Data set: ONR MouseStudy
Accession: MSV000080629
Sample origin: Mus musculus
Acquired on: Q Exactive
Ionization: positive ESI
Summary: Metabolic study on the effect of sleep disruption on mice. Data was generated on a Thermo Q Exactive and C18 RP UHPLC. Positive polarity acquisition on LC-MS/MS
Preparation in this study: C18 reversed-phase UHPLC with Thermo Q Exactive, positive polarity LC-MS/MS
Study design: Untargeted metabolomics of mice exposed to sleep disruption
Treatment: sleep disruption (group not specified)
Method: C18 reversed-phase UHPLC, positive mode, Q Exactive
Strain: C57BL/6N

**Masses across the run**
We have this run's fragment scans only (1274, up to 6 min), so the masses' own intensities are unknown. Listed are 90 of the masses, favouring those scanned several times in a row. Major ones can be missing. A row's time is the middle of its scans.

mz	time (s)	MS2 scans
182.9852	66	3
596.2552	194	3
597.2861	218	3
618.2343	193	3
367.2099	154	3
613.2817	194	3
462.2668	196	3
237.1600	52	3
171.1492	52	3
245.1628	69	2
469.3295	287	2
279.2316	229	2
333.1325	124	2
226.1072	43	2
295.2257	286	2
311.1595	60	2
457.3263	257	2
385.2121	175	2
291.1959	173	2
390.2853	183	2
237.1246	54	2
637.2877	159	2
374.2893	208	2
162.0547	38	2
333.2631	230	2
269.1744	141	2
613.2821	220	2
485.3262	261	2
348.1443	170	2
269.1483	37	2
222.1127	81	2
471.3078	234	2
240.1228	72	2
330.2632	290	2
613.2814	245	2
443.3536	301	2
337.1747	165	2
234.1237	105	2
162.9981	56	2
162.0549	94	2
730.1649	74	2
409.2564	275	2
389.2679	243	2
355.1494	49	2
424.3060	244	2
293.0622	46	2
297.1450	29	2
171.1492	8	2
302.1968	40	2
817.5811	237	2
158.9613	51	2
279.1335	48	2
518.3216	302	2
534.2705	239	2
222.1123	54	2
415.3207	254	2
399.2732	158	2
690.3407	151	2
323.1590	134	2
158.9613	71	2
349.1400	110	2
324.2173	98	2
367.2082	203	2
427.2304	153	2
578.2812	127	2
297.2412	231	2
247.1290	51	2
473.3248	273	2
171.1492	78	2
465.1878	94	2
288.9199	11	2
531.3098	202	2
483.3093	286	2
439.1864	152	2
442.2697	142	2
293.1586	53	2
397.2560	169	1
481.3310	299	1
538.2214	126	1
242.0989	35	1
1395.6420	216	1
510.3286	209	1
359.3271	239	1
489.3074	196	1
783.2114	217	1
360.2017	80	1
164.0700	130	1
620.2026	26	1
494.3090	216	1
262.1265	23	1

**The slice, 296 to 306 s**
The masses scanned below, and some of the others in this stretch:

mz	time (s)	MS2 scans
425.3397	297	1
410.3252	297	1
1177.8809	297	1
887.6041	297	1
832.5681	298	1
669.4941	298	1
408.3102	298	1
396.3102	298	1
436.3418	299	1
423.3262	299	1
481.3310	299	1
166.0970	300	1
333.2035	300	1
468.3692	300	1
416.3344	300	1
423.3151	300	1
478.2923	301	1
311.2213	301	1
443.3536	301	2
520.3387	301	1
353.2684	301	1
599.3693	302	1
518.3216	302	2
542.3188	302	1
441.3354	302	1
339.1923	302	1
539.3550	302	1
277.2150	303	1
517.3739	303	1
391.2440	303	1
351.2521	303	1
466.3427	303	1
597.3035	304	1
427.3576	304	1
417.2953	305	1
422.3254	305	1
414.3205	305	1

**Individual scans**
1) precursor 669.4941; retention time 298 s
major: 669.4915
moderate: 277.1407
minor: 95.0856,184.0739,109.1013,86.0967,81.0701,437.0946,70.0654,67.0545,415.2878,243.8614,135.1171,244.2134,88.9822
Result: By mass alone: 135.1171 C10H15+, 109.1013 C8H13+, 95.0856 C7H11+, 86.0967 C5H12N+, 81.0701 C6H9+, 70.0654 C4H8N+, 67.0545 C5H7+.

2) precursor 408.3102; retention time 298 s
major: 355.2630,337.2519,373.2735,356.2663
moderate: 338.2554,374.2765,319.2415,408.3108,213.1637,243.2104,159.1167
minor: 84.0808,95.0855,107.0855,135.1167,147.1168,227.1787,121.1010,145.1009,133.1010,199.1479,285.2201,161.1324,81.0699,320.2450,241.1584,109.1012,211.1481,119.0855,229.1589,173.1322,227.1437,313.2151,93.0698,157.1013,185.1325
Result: Tentatively 7alpha-hydroxy-3-oxo-5beta-cholan-24-oate, CC(CCC(=O)O)C1CCC2C3C(O)CC4CC(=O)CCC4(C)C3CCC12C or a related isomer (C24H38O4, [M+NH4]+). Likely class: Steroids and steroid derivatives.
Candidates for C24H38O4 [M+NH4]+, with the chance of each: 41% 7alpha-hydroxy-3-oxo-5beta-cholan-24-oate, CC(CCC(=O)O)C1CCC2C3C(O)CC4CC(=O)CCC4(C)C3CCC12C; 24% 12alpha-hydroxy-3-oxo-5beta-cholan-24-oate, CC(CCC(=O)O)C1CCC2C3CCC4CC(=O)CCC4(C)C3CC(O)C12C; 6% 3beta-Hydroxy-11-oxo-5beta-cholan-24-oic Acid, CC(CCC(=O)O)C1CCC2C3CCC4CC(O)CCC4(C)C3C(=O)CC12C; 5% CC(CCC(=O)O)C1CCC2C3CC(=O)C4CC(O)CCC4(C)C3CCC12C; 24% not listed
Fragment ions: m/z 95.0855 C7H11+; m/z 107.0855 C8H11+; m/z 135.1167 C10H15+; m/z 147.1168 C11H15+; m/z 159.1167 C12H15+; m/z 213.1637 C16H21+; m/z 243.2104 C18H27+ (loss of C6H15NO4); m/z 319.2415 C24H31+; m/z 337.2519 C24H33O+; m/z 355.2630 C24H35O2+ (loss of 2 H2O + NH3); m/z 373.2735 C24H37O3+ (loss of H2O + NH3); m/z 408.3108 precursor

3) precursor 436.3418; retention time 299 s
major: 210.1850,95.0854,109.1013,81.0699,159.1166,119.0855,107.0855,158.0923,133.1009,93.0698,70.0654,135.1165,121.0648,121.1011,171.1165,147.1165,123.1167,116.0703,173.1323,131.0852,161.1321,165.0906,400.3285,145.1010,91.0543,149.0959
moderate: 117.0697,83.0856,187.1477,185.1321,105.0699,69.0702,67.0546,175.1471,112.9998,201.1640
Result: Ion formula C26H46NO4+; adduct and structure open.
Fragment ions: m/z 67.0546 C5H7+; m/z 69.0702 C5H9+; m/z 70.0654 C4H8N+; m/z 81.0699 C6H9+; m/z 83.0856 C6H11+; m/z 91.0543 C7H7+; m/z 93.0698 C7H9+; m/z 95.0854 C7H11+; m/z 105.0699 C8H9+; m/z 107.0855 C8H11+; m/z 109.1013 C8H13+; m/z 116.0703 C5H10NO2+; m/z 117.0697 C9H9+; m/z 119.0855 C9H11+; m/z 121.0648 C8H9O+; m/z 123.1167 C9H15+; m/z 131.0852 C10H11+; m/z 133.1009 C10H13+; m/z 135.1165 C10H15+; m/z 145.1010 C11H13+; m/z 147.1165 C11H15+; m/z 149.0959 C10H13O+; m/z 159.1166 C12H15+; m/z 161.1321 C12H17+; m/z 165.0906 C10H13O2+; m/z 171.1165 C13H15+; m/z 173.1323 C13H17+; m/z 175.1471 C13H19+; m/z 185.1321 C14H17+; m/z 187.1477 C14H19+; m/z 201.1640 C15H21+; m/z 210.1850 C13H24NO+

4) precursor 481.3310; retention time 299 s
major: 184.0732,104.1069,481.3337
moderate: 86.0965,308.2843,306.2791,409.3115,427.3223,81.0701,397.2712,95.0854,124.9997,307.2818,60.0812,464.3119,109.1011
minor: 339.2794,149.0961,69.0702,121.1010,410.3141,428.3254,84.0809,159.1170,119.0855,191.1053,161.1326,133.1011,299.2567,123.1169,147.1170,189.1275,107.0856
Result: By mass alone: 109.1011 C8H13+, 104.1069 C5H14NO+, 95.0854 C7H11+, 86.0965 C5H12N+, 81.0701 C6H9+, 60.0812 C3H10N+.

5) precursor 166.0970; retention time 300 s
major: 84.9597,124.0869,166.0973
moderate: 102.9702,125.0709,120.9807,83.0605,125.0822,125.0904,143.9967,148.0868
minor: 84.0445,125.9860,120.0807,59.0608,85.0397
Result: Tentative composition C8H12N3O+.

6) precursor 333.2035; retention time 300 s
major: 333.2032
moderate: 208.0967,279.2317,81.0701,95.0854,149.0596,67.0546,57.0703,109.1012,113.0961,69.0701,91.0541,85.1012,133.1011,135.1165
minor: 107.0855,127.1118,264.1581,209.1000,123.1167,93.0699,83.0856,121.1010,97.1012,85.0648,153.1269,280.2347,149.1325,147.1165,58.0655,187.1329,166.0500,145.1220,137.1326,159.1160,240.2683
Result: Tentative composition C18H30NaO4+.
Fragment ions: m/z 57.0703 C4H9+; m/z 67.0546 C5H7+; m/z 69.0701 C5H9+; m/z 81.0701 C6H9+; m/z 83.0856 C6H11+; m/z 85.0648 C5H9O+; m/z 85.1012 C6H13+; m/z 91.0541 C7H7+; m/z 93.0699 C7H9+; m/z 95.0854 C7H11+; m/z 97.1012 C7H13+; m/z 107.0855 C8H11+; m/z 109.1012 C8H13+; m/z 113.0961 C7H13O+; m/z 123.1167 C9H15+; m/z 127.1118 C8H15O+; m/z 133.1011 C10H13+; m/z 135.1165 C10H15+ (loss of C8H15NaO4); m/z 137.1326 C10H17+ (loss of C8H13NaO4); m/z 145.1220 C8H17O2+ (loss of C10H13NaO2); m/z 147.1165 C11H15+ (loss of C7H15NaO4); m/z 149.0596 C9H9O2+; m/z 149.1325 C11H17+ (loss of C7H13NaO4); m/z 153.1269 C10H17O+ (loss of C8H13NaO3); m/z 159.1160 C12H15+; m/z 187.1329 C10H19O3+ (loss of C8H11NaO); m/z 333.2032 precursor

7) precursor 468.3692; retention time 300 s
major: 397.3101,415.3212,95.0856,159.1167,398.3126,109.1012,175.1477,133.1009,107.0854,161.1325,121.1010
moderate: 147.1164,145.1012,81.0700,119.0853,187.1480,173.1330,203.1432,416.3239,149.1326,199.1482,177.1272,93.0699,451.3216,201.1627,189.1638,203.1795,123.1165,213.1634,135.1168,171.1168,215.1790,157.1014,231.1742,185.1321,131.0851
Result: Likely trihydroxycholestanoic acid, CC(CCCC(C)C1CCC2C3C(O)CC4CC(O)CCC4(C)C3CC(O)C12C)C(=O)O (C27H46O5, [M+NH4]+). Likely class: Steroids and steroid derivatives.
Candidates for C27H46O5 [M+NH4]+, with the chance of each: 74% trihydroxycholestanoic acid, CC(CCCC(C)C1CCC2C3C(O)CC4CC(O)CCC4(C)C3CC(O)C12C)C(=O)O; 3% CC(CCCC(C)C1CC(O)C2C3C(O)CC4CC(O)CCC4(C)C3CCC12C)C(=O)O; 23% not listed
Fragment ions: m/z 81.0700 C6H9+; m/z 93.0699 C7H9+; m/z 95.0856 C7H11+; m/z 107.0854 C8H11+; m/z 109.1012 C8H13+; m/z 119.0853 C9H11+; m/z 123.1165 C9H15+; m/z 131.0851 C10H11+; m/z 133.1009 C10H13+; m/z 135.1168 C10H15+; m/z 145.1012 C11H13+; m/z 147.1164 C11H15+; m/z 149.1326 C11H17+; m/z 157.1014 C12H13+; m/z 159.1167 C12H15+; m/z 161.1325 C12H17+; m/z 171.1168 C13H15+; m/z 173.1330 C13H17+; m/z 175.1477 C13H19+; m/z 177.1272 C12H17O+; m/z 185.1321 C14H17+; m/z 187.1480 C14H19+; m/z 189.1638 C14H21+; m/z 199.1482 C15H19+; m/z 201.1627 C15H21+; m/z 203.1432 C14H19O+; m/z 203.1795 C15H23+; m/z 213.1634 C16H21+; m/z 215.1790 C16H23+; m/z 231.1742 C16H23O+; m/z 397.3101 C27H41O2+; m/z 415.3212 C27H43O3+ (loss of 2 H2O + NH3)

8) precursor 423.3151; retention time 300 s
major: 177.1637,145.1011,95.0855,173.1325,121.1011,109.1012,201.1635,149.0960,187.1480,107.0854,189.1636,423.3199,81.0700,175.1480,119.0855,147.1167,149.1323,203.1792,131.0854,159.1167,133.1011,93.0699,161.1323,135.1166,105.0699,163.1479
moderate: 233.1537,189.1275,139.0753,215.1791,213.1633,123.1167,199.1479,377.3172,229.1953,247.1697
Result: By mass alone: 173.1325 C13H17+, 163.1479 C12H19+, 161.1323 C12H17+, 159.1167 C12H15+, 149.1323 C11H17+, 147.1167 C11H15+, 145.1011 C11H13+, 135.1166 C10H15+, 133.1011 C10H13+, 131.0854 C10H11+, 123.1167 C9H15+, 119.0855 C9H11+, 109.1012 C8H13+, 107.0854 C8H11+, 105.0699 C8H9+, 95.0855 C7H11+, 93.0699 C7H9+, 81.0700 C6H9+.

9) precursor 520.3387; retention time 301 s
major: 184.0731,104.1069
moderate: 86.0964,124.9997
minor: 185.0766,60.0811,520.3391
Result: lysophosphatidylcholine; LPC 18:2; C26H50NO7P; [M+H]+. Double-bond position and branching are not determined.
Fragment ions: m/z 86.0964 C5H12N+; m/z 104.1069 C5H14NO+; m/z 124.9997 C2H6O4P+; m/z 184.0731 C5H15NO4P+; m/z 520.3391 precursor

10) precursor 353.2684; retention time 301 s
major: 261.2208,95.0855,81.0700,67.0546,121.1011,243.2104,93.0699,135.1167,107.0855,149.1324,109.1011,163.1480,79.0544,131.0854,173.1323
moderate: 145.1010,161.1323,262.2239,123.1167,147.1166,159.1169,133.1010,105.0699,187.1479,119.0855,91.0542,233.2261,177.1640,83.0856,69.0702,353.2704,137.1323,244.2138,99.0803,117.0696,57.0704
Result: A weak lead: MG 18:3, C21H36O4, [M+H]+.
Fragment ions: m/z 57.0704 C4H9+; m/z 67.0546 C5H7+; m/z 69.0702 C5H9+; m/z 79.0544 C6H7+; m/z 81.0700 C6H9+; m/z 83.0856 C6H11+; m/z 91.0542 C7H7+; m/z 93.0699 C7H9+; m/z 95.0855 C7H11+; m/z 99.0803 C6H11O+; m/z 105.0699 C8H9+; m/z 107.0855 C8H11+; m/z 109.1011 C8H13+; m/z 117.0696 C9H9+; m/z 119.0855 C9H11+; m/z 123.1167 C9H15+; m/z 131.0854 C10H11+; m/z 133.1010 C10H13+; m/z 135.1167 C10H15+; m/z 137.1323 C10H17+; m/z 145.1010 C11H13+; m/z 147.1166 C11H15+; m/z 149.1324 C11H17+; m/z 159.1169 C12H15+; m/z 161.1323 C12H17+ (loss of C9H20O4); m/z 163.1480 C12H19+ (loss of C9H18O4); m/z 173.1323 C13H17+; m/z 177.1640 C13H21+ (loss of C8H16O4); m/z 187.1479 C14H19+; m/z 233.2261 C17H29+ (loss of C4H8O4); m/z 243.2104 C18H27+; m/z 261.2208 C18H29O+ (loss of C3H8O3); m/z 353.2704 precursor

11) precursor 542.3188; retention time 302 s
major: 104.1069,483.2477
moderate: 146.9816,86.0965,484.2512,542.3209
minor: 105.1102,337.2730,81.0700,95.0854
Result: Elutes with scan 9, and together they fit one molecule, C26H50NO7P, as [M+H]+ there and [M+Na]+ here. That would make the ion C26H50NNaO7P+.
Fragment ions: m/z 86.0965 C5H12N+; m/z 104.1069 C5H14NO+; m/z 146.9816 C2H5NaO4P+; m/z 483.2477 C23H41NaO7P+ (loss of C3H9N); m/z 542.3209 precursor

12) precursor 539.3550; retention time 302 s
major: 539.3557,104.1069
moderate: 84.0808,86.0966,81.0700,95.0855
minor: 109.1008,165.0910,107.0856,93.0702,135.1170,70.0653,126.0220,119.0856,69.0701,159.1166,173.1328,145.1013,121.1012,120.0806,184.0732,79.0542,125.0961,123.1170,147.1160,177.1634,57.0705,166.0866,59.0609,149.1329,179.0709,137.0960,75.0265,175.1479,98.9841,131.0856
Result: By mass alone: 173.1328 C13H17+, 159.1166 C12H15+, 149.1329 C11H17+, 145.1013 C11H13+, 135.1170 C10H15+, 123.1170 C9H15+, 120.0806 C8H10N+, 119.0856 C9H11+, 109.1008 C8H13+, 107.0856 C8H11+, 104.1069 C5H14NO+, 95.0855 C7H11+, 93.0702 C7H9+, 86.0966 C5H12N+, 84.0808 C5H10N+, 81.0700 C6H9+, 79.0542 C6H7+, 70.0653 C4H8N+, 69.0701 C5H9+, 59.0609 C2H7N2+, 57.0705 C4H9+.

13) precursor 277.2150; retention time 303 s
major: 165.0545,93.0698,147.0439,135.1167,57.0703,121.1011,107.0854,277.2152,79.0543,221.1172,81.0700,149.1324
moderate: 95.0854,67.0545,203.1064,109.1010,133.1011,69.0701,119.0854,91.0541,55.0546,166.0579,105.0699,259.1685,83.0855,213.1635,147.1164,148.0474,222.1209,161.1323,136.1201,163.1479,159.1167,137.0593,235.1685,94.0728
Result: Ion formula C18H29O2+; adduct and structure open.
Fragment ions: m/z 55.0546 C4H7+; m/z 57.0703 C4H9+; m/z 67.0545 C5H7+; m/z 69.0701 C5H9+; m/z 79.0543 C6H7+ (loss of C12H22O2); m/z 81.0700 C6H9+ (loss of C12H20O2); m/z 83.0855 C6H11+ (loss of C12H18O2); m/z 91.0541 C7H7+ (loss of C11H22O2); m/z 93.0698 C7H9+ (loss of C11H20O2); m/z 95.0854 C7H11+ (loss of C11H18O2); m/z 105.0699 C8H9+ (loss of C10H20O2); m/z 107.0854 C8H11+ (loss of C10H18O2); m/z 109.1010 C8H13+ (loss of C10H16O2); m/z 119.0854 C9H11+ (loss of C9H18O2); m/z 133.1011 C10H13+ (loss of C8H16O2); m/z 135.1167 C10H15+ (loss of C8H14O2); m/z 137.0593 C8H9O2+ (loss of C10H20); m/z 147.1164 C11H15+ (loss of C7H14O2); m/z 149.1324 C11H17+ (loss of C7H12O2); m/z 159.1167 C12H15+ (loss of C6H14O2); m/z 161.1323 C12H17+ (loss of C6H12O2); m/z 163.1479 C12H19+ (loss of C6H10O2); m/z 213.1635 C16H21+; m/z 235.1685 C15H23O2+ (loss of C3H6); m/z 277.2152 precursor

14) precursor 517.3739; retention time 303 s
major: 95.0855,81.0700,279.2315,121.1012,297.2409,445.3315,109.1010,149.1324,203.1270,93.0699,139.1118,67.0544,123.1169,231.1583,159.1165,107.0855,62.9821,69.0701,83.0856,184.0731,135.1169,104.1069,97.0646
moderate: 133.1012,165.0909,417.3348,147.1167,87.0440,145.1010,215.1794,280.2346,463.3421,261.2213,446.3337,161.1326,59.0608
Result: Precursor loses 3 H2O to 463.3421. By mass alone: 161.1326 C12H17+, 159.1165 C12H15+, 149.1324 C11H17+, 147.1167 C11H15+, 145.1010 C11H13+, 135.1169 C10H15+, 133.1012 C10H13+, 123.1169 C9H15+, 109.1010 C8H13+, 107.0855 C8H11+, 104.1069 C5H14NO+, 95.0855 C7H11+, 93.0699 C7H9+, 87.0440 C4H7O2+, 83.0856 C6H11+, 81.0700 C6H9+, 69.0701 C5H9+, 67.0544 C5H7+, 59.0608 C2H7N2+.

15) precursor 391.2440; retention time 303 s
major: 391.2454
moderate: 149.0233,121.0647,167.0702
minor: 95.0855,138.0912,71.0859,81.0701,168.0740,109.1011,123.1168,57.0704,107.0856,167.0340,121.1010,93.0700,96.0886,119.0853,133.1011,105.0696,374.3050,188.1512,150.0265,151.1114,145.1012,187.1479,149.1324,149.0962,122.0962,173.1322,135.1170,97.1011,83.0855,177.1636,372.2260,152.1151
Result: C21H36NaO5+; most likely C21H36O5 as [M+Na]+. No structure assigned.
Fragment ions: m/z 57.0704 C4H9+; m/z 71.0859 C5H11+; m/z 81.0701 C6H9+; m/z 83.0855 C6H11+; m/z 93.0700 C7H9+; m/z 95.0855 C7H11+; m/z 97.1011 C7H13+; m/z 105.0696 C8H9+; m/z 107.0856 C8H11+; m/z 109.1011 C8H13+; m/z 119.0853 C9H11+; m/z 121.0647 C8H9O+; m/z 123.1168 C9H15+; m/z 133.1011 C10H13+; m/z 135.1170 C10H15+; m/z 145.1012 C11H13+; m/z 149.0233 C8H5O3+; m/z 149.0962 C10H13O+; m/z 149.1324 C11H17+; m/z 151.1114 C10H15O+; m/z 167.0340 C8H7O4+; m/z 167.0702 C9H11O3+; m/z 173.1322 C13H17+; m/z 177.1636 C13H21+; m/z 187.1479 C14H19+; m/z 391.2454 precursor

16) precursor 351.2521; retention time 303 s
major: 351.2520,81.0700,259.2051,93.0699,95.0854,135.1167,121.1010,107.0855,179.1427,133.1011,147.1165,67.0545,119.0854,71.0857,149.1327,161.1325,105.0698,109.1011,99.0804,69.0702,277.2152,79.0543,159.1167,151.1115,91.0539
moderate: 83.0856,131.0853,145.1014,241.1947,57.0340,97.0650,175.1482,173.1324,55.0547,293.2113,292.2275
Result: A weak lead: MG 18:4, C21H34O4, [M+H]+.
Fragment ions: m/z 55.0547 C4H7+; m/z 57.0340 C3H5O+; m/z 67.0545 C5H7+; m/z 69.0702 C5H9+; m/z 71.0857 C5H11+; m/z 79.0543 C6H7+; m/z 81.0700 C6H9+; m/z 83.0856 C6H11+; m/z 91.0539 C7H7+; m/z 93.0699 C7H9+; m/z 95.0854 C7H11+; m/z 97.0650 C6H9O+; m/z 99.0804 C6H11O+; m/z 105.0698 C8H9+; m/z 107.0855 C8H11+; m/z 109.1011 C8H13+; m/z 119.0854 C9H11+; m/z 131.0853 C10H11+; m/z 133.1011 C10H13+; m/z 135.1167 C10H15+; m/z 145.1014 C11H13+; m/z 147.1165 C11H15+; m/z 149.1327 C11H17+; m/z 151.1115 C10H15O+; m/z 159.1167 C12H15+ (loss of C9H20O4); m/z 161.1325 C12H17+ (loss of C9H18O4); m/z 173.1324 C13H17+ (loss of C8H18O4); m/z 175.1482 C13H19+ (loss of C8H16O4); m/z 179.1427 C12H19O+ (loss of C9H16O3); m/z 241.1947 C18H25+; m/z 259.2051 C18H27O+ (loss of C3H8O3); m/z 277.2152 C18H29O2+ (loss of C3H6O2); m/z 293.2113 C18H29O3+ (loss of C3H6O); m/z 351.2520 precursor

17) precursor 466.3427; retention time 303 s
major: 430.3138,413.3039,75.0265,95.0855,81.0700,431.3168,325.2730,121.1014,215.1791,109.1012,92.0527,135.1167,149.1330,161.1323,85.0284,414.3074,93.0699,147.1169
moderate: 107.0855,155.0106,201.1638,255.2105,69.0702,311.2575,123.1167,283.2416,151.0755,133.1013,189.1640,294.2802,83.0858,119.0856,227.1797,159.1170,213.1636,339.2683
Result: By mass alone: 161.1323 C12H17+, 159.1170 C12H15+, 149.1330 C11H17+, 147.1169 C11H15+, 135.1167 C10H15+, 133.1013 C10H13+, 123.1167 C9H15+, 119.0856 C9H11+, 109.1012 C8H13+, 107.0855 C8H11+, 95.0855 C7H11+, 93.0699 C7H9+, 85.0284 C4H5O2+, 83.0858 C6H11+, 81.0700 C6H9+, 69.0702 C5H9+.

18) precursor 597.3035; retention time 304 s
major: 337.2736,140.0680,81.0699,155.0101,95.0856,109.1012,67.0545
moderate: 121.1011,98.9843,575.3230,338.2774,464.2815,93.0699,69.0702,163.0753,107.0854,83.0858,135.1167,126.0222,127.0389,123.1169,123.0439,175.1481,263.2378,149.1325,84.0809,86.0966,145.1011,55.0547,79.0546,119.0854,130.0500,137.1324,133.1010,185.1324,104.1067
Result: A weak lead: LPI 18:2, C27H49O12P, [M+H]+.
Fragment ions: m/z 55.0547 C4H7+; m/z 67.0545 C5H7+; m/z 69.0702 C5H9+; m/z 79.0546 C6H7+; m/z 81.0699 C6H9+; m/z 83.0858 C6H11+; m/z 93.0699 C7H9+; m/z 95.0856 C7H11+; m/z 98.9843 H4O4P+; m/z 107.0854 C8H11+; m/z 109.1012 C8H13+; m/z 119.0854 C9H11+; m/z 123.0439 C7H7O2+; m/z 123.1169 C9H15+; m/z 127.0389 C6H7O3+; m/z 133.1010 C10H13+; m/z 135.1167 C10H15+; m/z 137.1324 C10H17+; m/z 145.1011 C11H13+; m/z 149.1325 C11H17+; m/z 155.0101 C3H8O5P+; m/z 163.0753 C10H11O2+; m/z 175.1481 C13H19+; m/z 185.1324 C14H17+; m/z 263.2378 C18H31O+; m/z 337.2736 C21H37O3+

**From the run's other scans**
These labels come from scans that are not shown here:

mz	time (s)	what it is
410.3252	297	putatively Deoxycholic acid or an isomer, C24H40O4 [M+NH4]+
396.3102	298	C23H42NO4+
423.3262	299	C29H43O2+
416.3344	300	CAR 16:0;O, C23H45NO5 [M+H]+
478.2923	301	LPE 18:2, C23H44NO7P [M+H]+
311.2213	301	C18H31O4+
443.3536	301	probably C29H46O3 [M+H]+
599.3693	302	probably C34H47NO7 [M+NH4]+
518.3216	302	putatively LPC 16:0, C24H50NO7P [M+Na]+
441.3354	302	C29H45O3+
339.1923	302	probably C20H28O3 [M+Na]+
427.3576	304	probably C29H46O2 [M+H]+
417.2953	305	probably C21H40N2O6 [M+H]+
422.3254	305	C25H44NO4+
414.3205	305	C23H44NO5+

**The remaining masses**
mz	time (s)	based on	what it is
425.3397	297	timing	probably [M+H-H2O]+ of the molecule that gives 443.3536 (C29H46O3)
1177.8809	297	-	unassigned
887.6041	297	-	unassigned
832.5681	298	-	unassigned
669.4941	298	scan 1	unassigned
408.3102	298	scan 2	tentatively 7alpha-hydroxy-3-oxo-5beta-cholan-24-oate or an isomer, C24H38O4 [M+NH4]+
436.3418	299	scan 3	C26H46NO4+
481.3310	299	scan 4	unassigned
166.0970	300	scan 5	tentatively C8H12N3O+
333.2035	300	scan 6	tentatively C18H30NaO4+
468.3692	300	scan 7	likely trihydroxycholestanoic acid, C27H46O5 [M+NH4]+
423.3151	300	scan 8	unassigned
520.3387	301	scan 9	LPC 18:2, C26H50NO7P [M+H]+
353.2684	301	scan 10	tentatively MG 18:3, C21H36O4 [M+H]+
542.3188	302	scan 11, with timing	probably [M+Na]+ of the molecule that gives 520.3387 (LPC 18:2)
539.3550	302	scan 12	unassigned
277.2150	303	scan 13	C18H29O2+
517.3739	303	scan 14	unassigned
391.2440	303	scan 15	probably C21H36O5 [M+Na]+
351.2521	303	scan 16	tentatively MG 18:4, C21H34O4 [M+H]+
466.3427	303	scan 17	unassigned
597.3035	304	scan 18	tentatively LPI 18:2, C27H49O12P [M+H]+

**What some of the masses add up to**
- At 301 s, 2 masses probably come from one molecule, C29H46O3: 443.3536 [M+H]+ and 425.3397 [M+H-H2O]+.
- At 301 s, 2 masses probably come from one molecule, LPC 18:2 (C26H50NO7P): 520.3387 [M+H]+ and 542.3188 [M+Na]+.